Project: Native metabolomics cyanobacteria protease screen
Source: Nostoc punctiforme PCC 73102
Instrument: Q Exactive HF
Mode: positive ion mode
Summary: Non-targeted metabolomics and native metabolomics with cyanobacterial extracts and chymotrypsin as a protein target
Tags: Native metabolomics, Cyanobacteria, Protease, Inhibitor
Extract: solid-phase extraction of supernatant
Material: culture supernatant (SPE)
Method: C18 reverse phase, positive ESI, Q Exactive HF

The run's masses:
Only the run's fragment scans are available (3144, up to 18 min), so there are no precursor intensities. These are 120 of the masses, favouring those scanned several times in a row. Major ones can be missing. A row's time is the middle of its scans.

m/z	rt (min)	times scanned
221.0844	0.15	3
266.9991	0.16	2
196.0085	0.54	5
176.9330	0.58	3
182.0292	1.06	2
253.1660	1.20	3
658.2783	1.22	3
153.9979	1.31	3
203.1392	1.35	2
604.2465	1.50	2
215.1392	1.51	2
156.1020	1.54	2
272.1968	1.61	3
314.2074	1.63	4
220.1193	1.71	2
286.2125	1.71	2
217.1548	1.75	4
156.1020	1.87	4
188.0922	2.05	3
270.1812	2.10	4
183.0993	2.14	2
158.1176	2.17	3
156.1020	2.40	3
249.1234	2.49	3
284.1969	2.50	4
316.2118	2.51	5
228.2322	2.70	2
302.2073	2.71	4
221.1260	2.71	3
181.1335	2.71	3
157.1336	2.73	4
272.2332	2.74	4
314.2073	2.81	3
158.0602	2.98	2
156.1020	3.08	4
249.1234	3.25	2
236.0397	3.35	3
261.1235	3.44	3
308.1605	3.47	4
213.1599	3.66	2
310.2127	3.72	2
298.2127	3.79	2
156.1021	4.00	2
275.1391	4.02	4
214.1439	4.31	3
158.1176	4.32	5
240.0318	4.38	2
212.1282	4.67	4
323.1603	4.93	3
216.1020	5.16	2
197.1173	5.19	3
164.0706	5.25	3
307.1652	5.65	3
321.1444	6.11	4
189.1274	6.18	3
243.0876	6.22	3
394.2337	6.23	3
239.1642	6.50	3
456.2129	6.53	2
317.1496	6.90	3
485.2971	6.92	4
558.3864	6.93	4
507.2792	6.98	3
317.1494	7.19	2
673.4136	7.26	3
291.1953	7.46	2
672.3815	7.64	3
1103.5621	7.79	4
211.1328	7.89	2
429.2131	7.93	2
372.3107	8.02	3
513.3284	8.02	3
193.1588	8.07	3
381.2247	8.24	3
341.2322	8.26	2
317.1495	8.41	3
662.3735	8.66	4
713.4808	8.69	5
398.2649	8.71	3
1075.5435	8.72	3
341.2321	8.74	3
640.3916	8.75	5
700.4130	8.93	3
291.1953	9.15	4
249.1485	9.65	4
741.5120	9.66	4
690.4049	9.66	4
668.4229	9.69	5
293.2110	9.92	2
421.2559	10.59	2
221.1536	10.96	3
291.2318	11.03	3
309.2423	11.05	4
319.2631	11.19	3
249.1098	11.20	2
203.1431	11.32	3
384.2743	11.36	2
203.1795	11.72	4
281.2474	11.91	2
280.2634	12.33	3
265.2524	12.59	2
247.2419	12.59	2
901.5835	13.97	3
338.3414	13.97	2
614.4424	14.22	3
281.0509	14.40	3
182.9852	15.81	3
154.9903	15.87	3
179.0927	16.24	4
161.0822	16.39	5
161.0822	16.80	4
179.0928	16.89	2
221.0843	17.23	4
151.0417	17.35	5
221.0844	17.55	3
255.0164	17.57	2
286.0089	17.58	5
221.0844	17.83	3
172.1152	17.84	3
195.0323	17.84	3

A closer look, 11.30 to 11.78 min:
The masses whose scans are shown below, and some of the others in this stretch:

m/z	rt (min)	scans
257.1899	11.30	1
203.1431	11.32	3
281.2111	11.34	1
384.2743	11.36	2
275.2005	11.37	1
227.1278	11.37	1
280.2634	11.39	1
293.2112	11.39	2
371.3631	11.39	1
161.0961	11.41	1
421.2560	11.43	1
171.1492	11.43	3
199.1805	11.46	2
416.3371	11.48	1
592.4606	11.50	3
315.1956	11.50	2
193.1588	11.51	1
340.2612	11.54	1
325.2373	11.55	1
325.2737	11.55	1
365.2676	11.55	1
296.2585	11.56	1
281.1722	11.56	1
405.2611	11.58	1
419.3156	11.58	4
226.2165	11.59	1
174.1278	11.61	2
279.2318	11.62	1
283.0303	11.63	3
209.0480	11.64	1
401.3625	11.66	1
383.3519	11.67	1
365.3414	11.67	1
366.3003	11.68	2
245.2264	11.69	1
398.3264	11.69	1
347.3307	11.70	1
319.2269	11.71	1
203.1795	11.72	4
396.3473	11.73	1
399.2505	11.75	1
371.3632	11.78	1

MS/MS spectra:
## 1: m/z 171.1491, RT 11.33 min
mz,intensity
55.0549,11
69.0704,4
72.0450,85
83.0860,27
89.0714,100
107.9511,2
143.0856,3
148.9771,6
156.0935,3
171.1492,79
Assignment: Likely formula C9H18N2O ([M+H]+, ion C9H19N2O+).
Candidates for C9H18N2O [M+H]+, with the chance of each: 3-Cyclohexyl-1,1-dimethylurea, CN(C)C(=O)NC1CCCCC1: 0.28; not listed: 0.72
Peak formulas, by exact mass: 171.1492 C9H19N2O+ (precursor); 89.0714 C3H9N2O+ (C6H10 lost); 83.0860 C6H11+ (C3H8N2O lost); 72.0450 C3H6NO+ (C6H13N lost); 55.0549 C4H7+

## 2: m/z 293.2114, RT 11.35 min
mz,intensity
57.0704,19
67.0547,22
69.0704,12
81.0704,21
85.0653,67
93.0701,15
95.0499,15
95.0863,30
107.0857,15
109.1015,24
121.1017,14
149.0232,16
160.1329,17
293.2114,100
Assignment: The ion is C18H29O3+.
Peak formulas, by exact mass: 293.2114 C18H29O3+ (precursor); 121.1017 C9H13+; 109.1015 C8H13+; 107.0857 C8H11+; 95.0863 C7H11+; 95.0499 C6H7O+; 93.0701 C7H9+; 85.0653 C5H9O+; 81.0704 C6H9+; 69.0704 C5H9+; 67.0547 C5H7+; 57.0704 C4H9+

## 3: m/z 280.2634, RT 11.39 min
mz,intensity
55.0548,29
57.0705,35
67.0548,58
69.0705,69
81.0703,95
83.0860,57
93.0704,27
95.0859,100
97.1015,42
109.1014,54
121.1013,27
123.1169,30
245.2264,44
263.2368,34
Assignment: The ion is C18H34NO+. Class: Fatty Acyls.
Peak formulas, by exact mass: 263.2368 C18H31O+ (NH3 lost); 245.2264 C18H29+ (H2O + NH3 lost); 123.1169 C9H15+; 121.1013 C9H13+; 109.1014 C8H13+; 97.1015 C7H13+; 95.0859 C7H11+; 93.0704 C7H9+; 83.0860 C6H11+; 81.0703 C6H9+; 69.0705 C5H9+; 67.0548 C5H7+; 57.0705 C4H9+; 55.0548 C4H7+

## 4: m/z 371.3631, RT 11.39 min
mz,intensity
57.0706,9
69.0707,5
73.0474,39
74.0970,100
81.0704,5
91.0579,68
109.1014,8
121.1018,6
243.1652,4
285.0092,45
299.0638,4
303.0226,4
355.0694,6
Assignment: Ion formula probably C22H47N2O2+. A better scan would help confirm this. Much of the strong signal is not assigned to this ion.

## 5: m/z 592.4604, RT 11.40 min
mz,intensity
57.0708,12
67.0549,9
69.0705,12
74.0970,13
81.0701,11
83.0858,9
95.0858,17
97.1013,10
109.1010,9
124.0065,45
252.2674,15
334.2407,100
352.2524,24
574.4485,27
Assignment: The ion is C32H66NO6S+. Class: Fatty Acyls.
Peak formulas, by exact mass: 352.2524 C17H38NO4S+; 124.0065 C2H6NO3S+; 109.1010 C8H13+; 97.1013 C7H13+; 95.0858 C7H11+; 83.0858 C6H11+; 81.0701 C6H9+; 74.0970 C4H12N+; 69.0705 C5H9+; 67.0549 C5H7+; 57.0708 C4H9+

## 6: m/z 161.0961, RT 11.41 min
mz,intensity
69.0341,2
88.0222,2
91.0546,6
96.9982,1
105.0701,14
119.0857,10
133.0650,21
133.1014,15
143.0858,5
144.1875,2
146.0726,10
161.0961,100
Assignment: The ion is C11H13O+.
Peak formulas, by exact mass: 161.0961 C11H13O+ (precursor); 146.0726 C10H10O+•; 143.0858 C11H11+ (H2O lost); 133.1014 C10H13+ (CO lost); 133.0650 C9H9O+ (C2H4 lost); 119.0857 C9H11+ (C2H2O lost); 105.0701 C8H9+ (C3H4O lost); 91.0546 C7H7+ (C4H6O lost); 69.0341 C4H5O+ (C7H8 lost)

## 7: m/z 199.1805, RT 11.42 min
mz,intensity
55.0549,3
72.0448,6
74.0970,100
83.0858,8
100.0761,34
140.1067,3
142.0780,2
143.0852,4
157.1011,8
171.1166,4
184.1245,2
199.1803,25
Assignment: Likely formula C11H22N2O ([M+H]+, ion C11H23N2O+). Class: Organic carbonic acids and derivatives.
Candidates for C11H22N2O [M+H]+, with the chance of each: 3-cyclohexyl-1,1-diethylurea, CCN(CC)C(=O)NC1CCCCC1: 0.20; not listed: 0.80
Peak formulas, by exact mass: 199.1803 C11H23N2O+ (precursor); 100.0761 C5H10NO+ (C6H13N lost); 83.0858 C6H11+; 74.0970 C4H12N+; 72.0448 C3H6NO+

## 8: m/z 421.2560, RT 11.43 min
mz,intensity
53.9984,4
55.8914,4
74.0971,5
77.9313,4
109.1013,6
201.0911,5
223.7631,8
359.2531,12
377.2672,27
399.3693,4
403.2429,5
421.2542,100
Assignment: Losses from the precursor: CO2 to 377.2672. Small ions: 109.1013 C8H13+.

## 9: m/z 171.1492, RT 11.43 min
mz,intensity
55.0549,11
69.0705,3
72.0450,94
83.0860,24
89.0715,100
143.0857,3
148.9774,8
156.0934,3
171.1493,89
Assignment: Likely formula C9H18N2O ([M+H]+, ion C9H19N2O+).
Candidates for C9H18N2O [M+H]+, with the chance of each: 3-Cyclohexyl-1,1-dimethylurea, CN(C)C(=O)NC1CCCCC1: 0.28; not listed: 0.72
Peak formulas, by exact mass: 171.1493 C9H19N2O+ (precursor); 89.0715 C3H9N2O+ (C6H10 lost); 83.0860 C6H11+ (C3H8N2O lost); 72.0450 C3H6NO+ (C6H13N lost); 55.0549 C4H7+

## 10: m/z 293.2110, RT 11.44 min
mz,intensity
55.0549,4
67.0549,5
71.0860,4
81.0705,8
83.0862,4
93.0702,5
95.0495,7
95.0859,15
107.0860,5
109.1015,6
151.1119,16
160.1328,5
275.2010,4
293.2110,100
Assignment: The ion is C18H29O3+.
Peak formulas, by exact mass: 293.2110 C18H29O3+ (precursor); 275.2010 C18H27O2+ (H2O lost); 151.1119 C10H15O+; 109.1015 C8H13+; 107.0860 C8H11+; 95.0859 C7H11+; 95.0495 C6H7O+; 93.0702 C7H9+; 83.0862 C6H11+; 81.0705 C6H9+; 71.0860 C5H11+; 67.0549 C5H7+; 55.0549 C4H7+

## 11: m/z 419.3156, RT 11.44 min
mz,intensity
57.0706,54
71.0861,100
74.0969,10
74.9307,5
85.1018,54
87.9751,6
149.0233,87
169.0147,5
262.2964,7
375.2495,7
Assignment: Small ions: 149.0233 C8H5O3+, 85.1018 C6H13+, 74.0969 C4H12N+, 71.0861 C5H11+. Possible markers: 149.0233 (phthalate).

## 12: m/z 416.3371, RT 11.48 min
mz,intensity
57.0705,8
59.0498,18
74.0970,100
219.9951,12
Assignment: Ion formula probably C23H46NO5+.
Peak formulas, by exact mass: 74.0970 C4H12N+; 59.0498 C3H7O+; 57.0705 C4H9+

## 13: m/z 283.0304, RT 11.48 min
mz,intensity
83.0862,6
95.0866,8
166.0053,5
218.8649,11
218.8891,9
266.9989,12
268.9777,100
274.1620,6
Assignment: Reads as inorganic or metal-containing ion. A better scan would help confirm this.

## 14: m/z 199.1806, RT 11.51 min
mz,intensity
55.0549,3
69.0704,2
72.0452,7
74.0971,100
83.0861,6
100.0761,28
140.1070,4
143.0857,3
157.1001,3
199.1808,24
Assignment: Likely formula C11H22N2O ([M+H]+, ion C11H23N2O+). Class: Organic carbonic acids and derivatives.
Candidates for C11H22N2O [M+H]+, with the chance of each: 3-cyclohexyl-1,1-diethylurea, CCN(CC)C(=O)NC1CCCCC1: 0.20; not listed: 0.80
Peak formulas, by exact mass: 199.1808 C11H23N2O+ (precursor); 100.0761 C5H10NO+ (C6H13N lost); 83.0861 C6H11+; 74.0971 C4H12N+; 72.0452 C3H6NO+

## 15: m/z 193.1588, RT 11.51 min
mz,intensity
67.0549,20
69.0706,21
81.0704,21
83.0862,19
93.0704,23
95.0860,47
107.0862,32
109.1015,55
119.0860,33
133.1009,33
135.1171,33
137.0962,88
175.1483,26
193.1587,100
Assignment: Likely formula C13H20O ([M+H]+, ion C13H21O+).
Candidates for C13H20O [M+H]+, with the chance of each: beta-ionone, CC(=O)C=CC1=C(C)CCCC1(C)C: 0.29; 2-methyl-3-(2,6,6-trimethylcyclohex-2-en-1-yl)prop-2-enal, CC(C=O)=CC1C(C)=CCCC1(C)C: 0.04; 3a,6-dimethyl-6a-propan-2-yl-3,4-dihydro-1H-pentalen-2-one, CC1=CCC2(C)CC(=O)CC12C(C)C: 0.04; CC(C)=C1CCC2(C)CC(=O)CC12C: 0.03; not listed: 0.60
Peak formulas, by exact mass: 193.1587 C13H21O+ (precursor); 175.1483 C13H19+ (H2O lost); 137.0962 C9H13O+ (C4H8 lost); 135.1171 C10H15+ (C3H6O lost); 133.1009 C10H13+ (C3H8O lost); 119.0860 C9H11+ (C4H10O lost); 109.1015 C8H13+ (C5H8O lost); 107.0862 C8H11+ (C5H10O lost); 95.0860 C7H11+ (C6H10O lost); 93.0704 C7H9+; 83.0862 C6H11+; 81.0704 C6H9+; 69.0706 C5H9+; 67.0549 C5H7+

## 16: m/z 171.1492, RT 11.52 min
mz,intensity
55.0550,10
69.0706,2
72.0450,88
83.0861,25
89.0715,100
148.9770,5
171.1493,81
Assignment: Likely formula C9H18N2O ([M+H]+, ion C9H19N2O+).
Candidates for C9H18N2O [M+H]+, with the chance of each: 3-Cyclohexyl-1,1-dimethylurea, CN(C)C(=O)NC1CCCCC1: 0.28; not listed: 0.72
Peak formulas, by exact mass: 171.1493 C9H19N2O+ (precursor); 89.0715 C3H9N2O+ (C6H10 lost); 83.0861 C6H11+ (C3H8N2O lost); 72.0450 C3H6NO+ (C6H13N lost); 55.0550 C4H7+

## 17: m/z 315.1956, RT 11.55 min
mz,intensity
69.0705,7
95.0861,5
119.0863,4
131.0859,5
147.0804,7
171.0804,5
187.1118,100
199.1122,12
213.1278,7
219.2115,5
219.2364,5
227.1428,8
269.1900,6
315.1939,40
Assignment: Formula C20H26O3, ion [M+H]+. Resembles 1,4a-dimethyl-9-oxo-7-propan-2-yl-3,4,10,10a-tetrahydro-2H-phenanthrene-1-carboxylic acid (CC(C)c1ccc2c(c1)C(=O)CC1C(C)(C(=O)O)CCCC21C) but not peak for peak; possibly an isomer.
Peak formulas, by exact mass: 315.1939 C20H27O3+ (precursor); 269.1900 C19H25O+ (CH2O2 lost); 227.1428 C16H19O+ (C4H8O2 lost); 213.1278 C15H17O+; 199.1122 C14H15O+; 187.1118 C13H15O+; 171.0804 C12H11O+; 147.0804 C10H11O+; 131.0859 C10H11+

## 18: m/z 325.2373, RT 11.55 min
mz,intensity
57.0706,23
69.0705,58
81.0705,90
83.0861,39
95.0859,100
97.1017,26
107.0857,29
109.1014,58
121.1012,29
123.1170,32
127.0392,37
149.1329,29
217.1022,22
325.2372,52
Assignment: The ion is C19H33O4+.
Peak formulas, by exact mass: 325.2372 C19H33O4+ (precursor); 149.1329 C11H17+; 127.0392 C6H7O3+; 123.1170 C9H15+; 121.1012 C9H13+; 109.1014 C8H13+; 107.0857 C8H11+; 97.1017 C7H13+; 95.0859 C7H11+; 83.0861 C6H11+; 81.0705 C6H9+; 69.0705 C5H9+; 57.0706 C4H9+

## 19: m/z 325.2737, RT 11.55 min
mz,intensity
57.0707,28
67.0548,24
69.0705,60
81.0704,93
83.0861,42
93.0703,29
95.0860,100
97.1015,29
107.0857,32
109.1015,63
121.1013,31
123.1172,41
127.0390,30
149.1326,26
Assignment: The ion is C20H37O3+.
Peak formulas, by exact mass: 149.1326 C11H17+; 127.0390 C6H7O3+; 123.1172 C9H15+; 121.1013 C9H13+; 109.1015 C8H13+; 107.0857 C8H11+; 97.1015 C7H13+; 95.0860 C7H11+; 93.0703 C7H9+; 83.0861 C6H11+; 81.0704 C6H9+; 69.0705 C5H9+; 67.0548 C5H7+; 57.0707 C4H9+

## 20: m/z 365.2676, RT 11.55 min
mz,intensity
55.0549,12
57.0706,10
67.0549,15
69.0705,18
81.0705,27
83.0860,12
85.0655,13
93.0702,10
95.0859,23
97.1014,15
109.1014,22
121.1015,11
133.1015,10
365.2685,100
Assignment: The ion is C22H37O4+.
Peak formulas, by exact mass: 365.2685 C22H37O4+ (precursor); 133.1015 C10H13+; 121.1015 C9H13+; 109.1014 C8H13+; 97.1014 C7H13+; 95.0859 C7H11+; 93.0702 C7H9+; 85.0655 C5H9O+; 83.0860 C6H11+; 81.0705 C6H9+; 69.0705 C5H9+; 67.0549 C5H7+; 57.0706 C4H9+; 55.0549 C4H7+

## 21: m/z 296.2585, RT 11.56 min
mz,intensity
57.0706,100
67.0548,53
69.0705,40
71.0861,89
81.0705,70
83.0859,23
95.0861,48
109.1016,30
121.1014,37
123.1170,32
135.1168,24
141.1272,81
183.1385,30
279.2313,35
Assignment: Likely formula C18H30O2 ([M+NH4]+, ion C18H34NO2+).
Peak formulas, by exact mass: 183.1385 C11H19O2+; 141.1272 C9H17O+; 135.1168 C10H15+; 123.1170 C9H15+; 121.1014 C9H13+; 109.1016 C8H13+; 95.0861 C7H11+; 83.0859 C6H11+; 81.0705 C6H9+; 71.0861 C5H11+; 69.0705 C5H9+; 67.0548 C5H7+; 57.0706 C4H9+

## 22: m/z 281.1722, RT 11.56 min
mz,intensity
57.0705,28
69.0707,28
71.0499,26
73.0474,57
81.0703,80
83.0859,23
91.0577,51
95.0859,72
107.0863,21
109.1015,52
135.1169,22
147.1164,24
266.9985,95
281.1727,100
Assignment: Ion formula probably C14H26NaO4+.
Candidates for C14H26O4 [M+Na]+, with the chance of each: Tetradecanedioic acid, O=C(O)CCCCCCCCCCCCC(=O)O: 0.36; not listed: 0.64
Peak formulas, by exact mass: 281.1727 C14H26NaO4+ (precursor); 147.1164 C11H15+; 135.1169 C10H15+; 109.1015 C8H13+; 107.0863 C8H11+; 95.0859 C7H11+; 83.0859 C6H11+; 81.0703 C6H9+; 71.0499 C4H7O+; 69.0707 C5H9+; 57.0705 C4H9+

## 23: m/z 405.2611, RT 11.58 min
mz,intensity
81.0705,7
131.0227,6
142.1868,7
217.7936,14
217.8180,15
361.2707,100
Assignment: Ion formula probably C22H38NaO5+.

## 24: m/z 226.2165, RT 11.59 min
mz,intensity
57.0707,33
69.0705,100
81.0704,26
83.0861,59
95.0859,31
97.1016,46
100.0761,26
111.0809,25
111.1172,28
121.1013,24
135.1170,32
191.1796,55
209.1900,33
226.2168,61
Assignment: The ion is C14H28NO+.
Peak formulas, by exact mass: 226.2168 C14H28NO+ (precursor); 209.1900 C14H25O+ (NH3 lost); 191.1796 C14H23+ (H2O + NH3 lost); 121.1013 C9H13+; 111.1172 C8H15+; 111.0809 C7H11O+; 100.0761 C5H10NO+; 97.1016 C7H13+; 95.0859 C7H11+; 83.0861 C6H11+; 81.0704 C6H9+; 69.0705 C5H9+; 57.0707 C4H9+

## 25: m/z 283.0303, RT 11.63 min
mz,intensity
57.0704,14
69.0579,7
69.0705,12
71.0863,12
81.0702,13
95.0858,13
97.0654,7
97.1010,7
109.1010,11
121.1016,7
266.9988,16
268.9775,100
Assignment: Reads as inorganic or metal-containing ion. A better scan would help confirm this.

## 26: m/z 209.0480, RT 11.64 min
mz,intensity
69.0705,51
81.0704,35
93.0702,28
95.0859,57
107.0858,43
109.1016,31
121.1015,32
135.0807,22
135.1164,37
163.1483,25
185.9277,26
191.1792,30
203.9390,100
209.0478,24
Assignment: Reads as inorganic or metal-containing ion. A better scan would help confirm this.

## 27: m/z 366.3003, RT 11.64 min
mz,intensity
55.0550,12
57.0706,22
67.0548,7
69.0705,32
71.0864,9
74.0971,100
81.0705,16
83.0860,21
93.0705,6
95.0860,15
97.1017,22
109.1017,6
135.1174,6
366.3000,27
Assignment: The ion is C22H40NO3+.
Peak formulas, by exact mass: 366.3000 C22H40NO3+ (precursor); 135.1174 C10H15+; 109.1017 C8H13+; 97.1017 C7H13+; 95.0860 C7H11+; 93.0705 C7H9+; 83.0860 C6H11+; 81.0705 C6H9+; 74.0971 C4H12N+; 71.0864 C5H11+; 69.0705 C5H9+; 67.0548 C5H7+; 57.0706 C4H9+; 55.0550 C4H7+

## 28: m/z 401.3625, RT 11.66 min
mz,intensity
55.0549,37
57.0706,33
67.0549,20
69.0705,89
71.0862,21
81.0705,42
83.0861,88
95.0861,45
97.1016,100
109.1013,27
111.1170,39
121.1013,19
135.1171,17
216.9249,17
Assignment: Likely formula C24H48O4 ([M+H]+, ion C24H49O4+).
Peak formulas, by exact mass: 135.1171 C10H15+; 121.1013 C9H13+; 111.1170 C8H15+; 109.1013 C8H13+; 97.1016 C7H13+; 95.0861 C7H11+; 83.0861 C6H11+; 81.0705 C6H9+; 71.0862 C5H11+; 69.0705 C5H9+; 67.0549 C5H7+; 57.0706 C4H9+; 55.0549 C4H7+

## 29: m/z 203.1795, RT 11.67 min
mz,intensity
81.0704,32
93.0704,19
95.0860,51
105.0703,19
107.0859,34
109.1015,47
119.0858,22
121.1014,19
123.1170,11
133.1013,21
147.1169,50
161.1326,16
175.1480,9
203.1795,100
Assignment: The ion is C15H23+.
Peak formulas, by exact mass: 203.1795 C15H23+ (precursor); 175.1480 C13H19+ (C2H4 lost); 161.1326 C12H17+ (C3H6 lost); 147.1169 C11H15+ (C4H8 lost); 133.1013 C10H13+ (C5H10 lost); 123.1170 C9H15+ (C6H8 lost); 121.1014 C9H13+ (C6H10 lost); 119.0858 C9H11+ (C6H12 lost); 109.1015 C8H13+ (C7H10 lost); 107.0859 C8H11+ (C7H12 lost); 105.0703 C8H9+ (C7H14 lost); 95.0860 C7H11+; 93.0704 C7H9+; 81.0704 C6H9+

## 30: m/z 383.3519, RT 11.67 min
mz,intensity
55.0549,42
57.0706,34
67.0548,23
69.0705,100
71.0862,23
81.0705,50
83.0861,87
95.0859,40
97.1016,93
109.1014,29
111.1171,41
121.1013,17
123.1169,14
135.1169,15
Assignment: Appears at about the same time as scan 28, and the two masses fit one molecule, C24H48O4, as [M+H]+ there and [M+H-H2O]+ here. Going by this scan only: Tentatively the lipid FA 24:1;O (C24H46O3, [M+H]+).
Peak formulas, by exact mass: 135.1169 C10H15+; 123.1169 C9H15+; 121.1013 C9H13+; 111.1171 C8H15+; 109.1014 C8H13+; 97.1016 C7H13+; 95.0859 C7H11+; 83.0861 C6H11+; 81.0705 C6H9+; 71.0862 C5H11+; 69.0705 C5H9+; 67.0548 C5H7+; 57.0706 C4H9+; 55.0549 C4H7+

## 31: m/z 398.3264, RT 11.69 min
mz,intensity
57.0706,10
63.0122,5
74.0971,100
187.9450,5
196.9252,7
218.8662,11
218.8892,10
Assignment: Ion formula probably C23H44NO4+.
Peak formulas, by exact mass: 74.0971 C4H12N+; 57.0706 C4H9+

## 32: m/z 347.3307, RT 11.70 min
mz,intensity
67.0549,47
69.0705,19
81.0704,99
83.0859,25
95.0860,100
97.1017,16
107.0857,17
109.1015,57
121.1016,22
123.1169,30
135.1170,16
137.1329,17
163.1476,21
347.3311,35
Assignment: Elutes with scan 30, and together they fit one molecule, C24H46O3, as [M+H]+ there and [M+H-2H2O]+ here. That would make the ion C24H43O+.
Peak formulas, by exact mass: 347.3311 C24H43O+ (precursor); 163.1476 C12H19+; 137.1329 C10H17+; 135.1170 C10H15+; 123.1169 C9H15+; 121.1016 C9H13+; 109.1015 C8H13+; 107.0857 C8H11+; 97.1017 C7H13+; 95.0860 C7H11+; 83.0859 C6H11+; 81.0704 C6H9+; 69.0705 C5H9+; 67.0549 C5H7+

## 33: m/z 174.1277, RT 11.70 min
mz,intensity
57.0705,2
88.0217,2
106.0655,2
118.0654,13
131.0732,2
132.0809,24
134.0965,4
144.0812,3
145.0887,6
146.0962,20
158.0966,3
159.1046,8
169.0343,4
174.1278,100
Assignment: [M+H]+ of C12H15N, probably 2,2,4-Trimethyl-1,2-dihydroquinoline, CC1=CC(C)(C)Nc2ccccc21. Class: Quinolines and derivatives.
Candidates for C12H15N [M+H]+, with the chance of each: 2,2,4-Trimethyl-1,2-dihydroquinoline, CC1=CC(C)(C)Nc2ccccc21: 0.85; not listed: 0.15
Peak formulas, by exact mass: 174.1278 C12H16N+ (precursor); 159.1046 C11H13N+•; 158.0966 C11H12N+ (CH4 lost); 146.0962 C10H12N+ (C2H4 lost); 145.0887 C10H11N+•; 144.0812 C10H10N+ (C2H6 lost); 134.0965 C9H12N+ (C3H4 lost); 132.0809 C9H10N+ (C3H6 lost); 118.0654 C8H8N+ (C4H8 lost); 106.0655 C7H8N+ (C5H8 lost); 57.0705 C4H9+

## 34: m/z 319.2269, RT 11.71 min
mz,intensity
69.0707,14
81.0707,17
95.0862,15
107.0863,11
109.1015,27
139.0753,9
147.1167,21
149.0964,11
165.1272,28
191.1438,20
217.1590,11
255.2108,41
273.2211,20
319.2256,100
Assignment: Losses from the precursor: CH2O2 to 273.2211, CH2O2 + H2O to 255.2108. Small ions: 149.0964 C10H13O+, 109.1015 C8H13+, 95.0862 C7H11+.

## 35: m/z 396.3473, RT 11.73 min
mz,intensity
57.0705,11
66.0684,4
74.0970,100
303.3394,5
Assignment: The ion is C24H46NO3+.
Peak formulas, by exact mass: 74.0970 C4H12N+; 57.0705 C4H9+

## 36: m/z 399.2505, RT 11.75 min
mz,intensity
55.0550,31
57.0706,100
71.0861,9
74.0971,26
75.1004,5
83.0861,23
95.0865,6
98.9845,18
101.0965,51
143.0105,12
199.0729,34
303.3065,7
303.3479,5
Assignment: Putatively Tri(butoxyethyl)phosphate (C18H39O7P, [M+H]+): CCCCOCCOP(=O)(OCCOCCCC)OCCOCCCC Regioisomers cannot be ruled out by MS2.
Peak formulas, by exact mass: 199.0729 C6H16O5P+; 143.0105 C2H8O5P+; 101.0965 C6H13O+ (*CCOCCCC); 98.9845 H4O4P+; 83.0861 C6H11+; 57.0706 C4H9+ (*CCCC); 55.0550 C4H7+

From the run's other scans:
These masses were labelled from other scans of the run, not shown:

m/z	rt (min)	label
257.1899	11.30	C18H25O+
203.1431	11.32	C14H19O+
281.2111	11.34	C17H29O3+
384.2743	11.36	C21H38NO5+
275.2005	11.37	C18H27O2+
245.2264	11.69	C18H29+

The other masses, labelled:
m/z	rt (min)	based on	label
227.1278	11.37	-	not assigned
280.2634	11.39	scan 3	C18H34NO+
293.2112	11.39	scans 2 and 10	C18H29O3+
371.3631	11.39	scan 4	tentatively C22H47N2O2+ (the spectrum may be mixed)
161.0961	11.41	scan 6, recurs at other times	C11H13O+ (perhaps background, or a peak's tail)
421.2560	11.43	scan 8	not assigned
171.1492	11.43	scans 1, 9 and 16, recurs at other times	probably C9H18N2O [M+H]+ (perhaps background, or a peak's tail)
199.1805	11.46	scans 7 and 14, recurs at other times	probably C11H22N2O [M+H]+ (perhaps background, or a peak's tail)
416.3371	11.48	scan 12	tentatively C23H46NO5+
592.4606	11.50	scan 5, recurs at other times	C32H66NO6S+ (perhaps background, or a peak's tail)
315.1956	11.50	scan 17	tentatively 1,4a-dimethyl-9-oxo-7-propan-2-yl-3,4,10,10a-tetrahydro-2H-phenanthrene-1-carboxylic acid or an isomer, C20H26O3 [M+H]+
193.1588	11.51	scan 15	probably C13H20O [M+H]+
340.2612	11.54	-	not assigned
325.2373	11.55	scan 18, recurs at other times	C19H33O4+ (perhaps background, or a peak's tail)
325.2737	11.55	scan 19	C20H37O3+
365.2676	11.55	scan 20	C22H37O4+
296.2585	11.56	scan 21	probably C18H30O2 [M+NH4]+
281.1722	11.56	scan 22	tentatively C14H26NaO4+
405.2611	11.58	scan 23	tentatively C22H38NaO5+
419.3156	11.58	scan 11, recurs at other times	not assigned (perhaps background, or a peak's tail)
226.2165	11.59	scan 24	C14H28NO+
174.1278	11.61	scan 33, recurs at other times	likely 2,2,4-Trimethyl-1,2-dihydroquinoline, C12H15N [M+H]+, usually a lab contaminant (perhaps background, or a peak's tail)
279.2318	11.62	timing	probably [M+H]+ of the molecule that gives 296.2585 (C18H30O2)
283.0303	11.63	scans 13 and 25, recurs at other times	probably an inorganic or metal-containing ion (perhaps background, or a peak's tail)
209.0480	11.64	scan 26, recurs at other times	probably an inorganic or metal-containing ion (perhaps background, or a peak's tail)
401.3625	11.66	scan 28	probably C24H48O4 [M+H]+
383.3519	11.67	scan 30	tentatively FA 24:1;O, C24H46O3 [M+H]+
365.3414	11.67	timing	probably [M+H-H2O]+ of the molecule that gives 383.3519 (tentatively FA 24:1;O)
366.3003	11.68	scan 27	C22H40NO3+
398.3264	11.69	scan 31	tentatively C23H44NO4+
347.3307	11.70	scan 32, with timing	probably [M+H-2H2O]+ of the molecule that gives 383.3519 (tentatively FA 24:1;O)
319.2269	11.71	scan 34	not assigned
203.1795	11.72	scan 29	C15H23+
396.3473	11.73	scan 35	C24H46NO3+
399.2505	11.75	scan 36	putatively Tri(butoxyethyl)phosphate, C18H39O7P [M+H]+, usually a lab contaminant
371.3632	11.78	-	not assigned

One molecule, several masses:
- At 11.56 min, 2 masses probably come from one molecule, C18H30O2: 296.2585 [M+NH4]+ and 279.2318 [M+H]+.
- At 11.67 min, 3 masses probably come from one molecule, tentatively FA 24:1;O (C24H46O3): 383.3519 [M+H]+, 365.3414 [M+H-H2O]+ and 347.3307 [M+H-2H2O]+.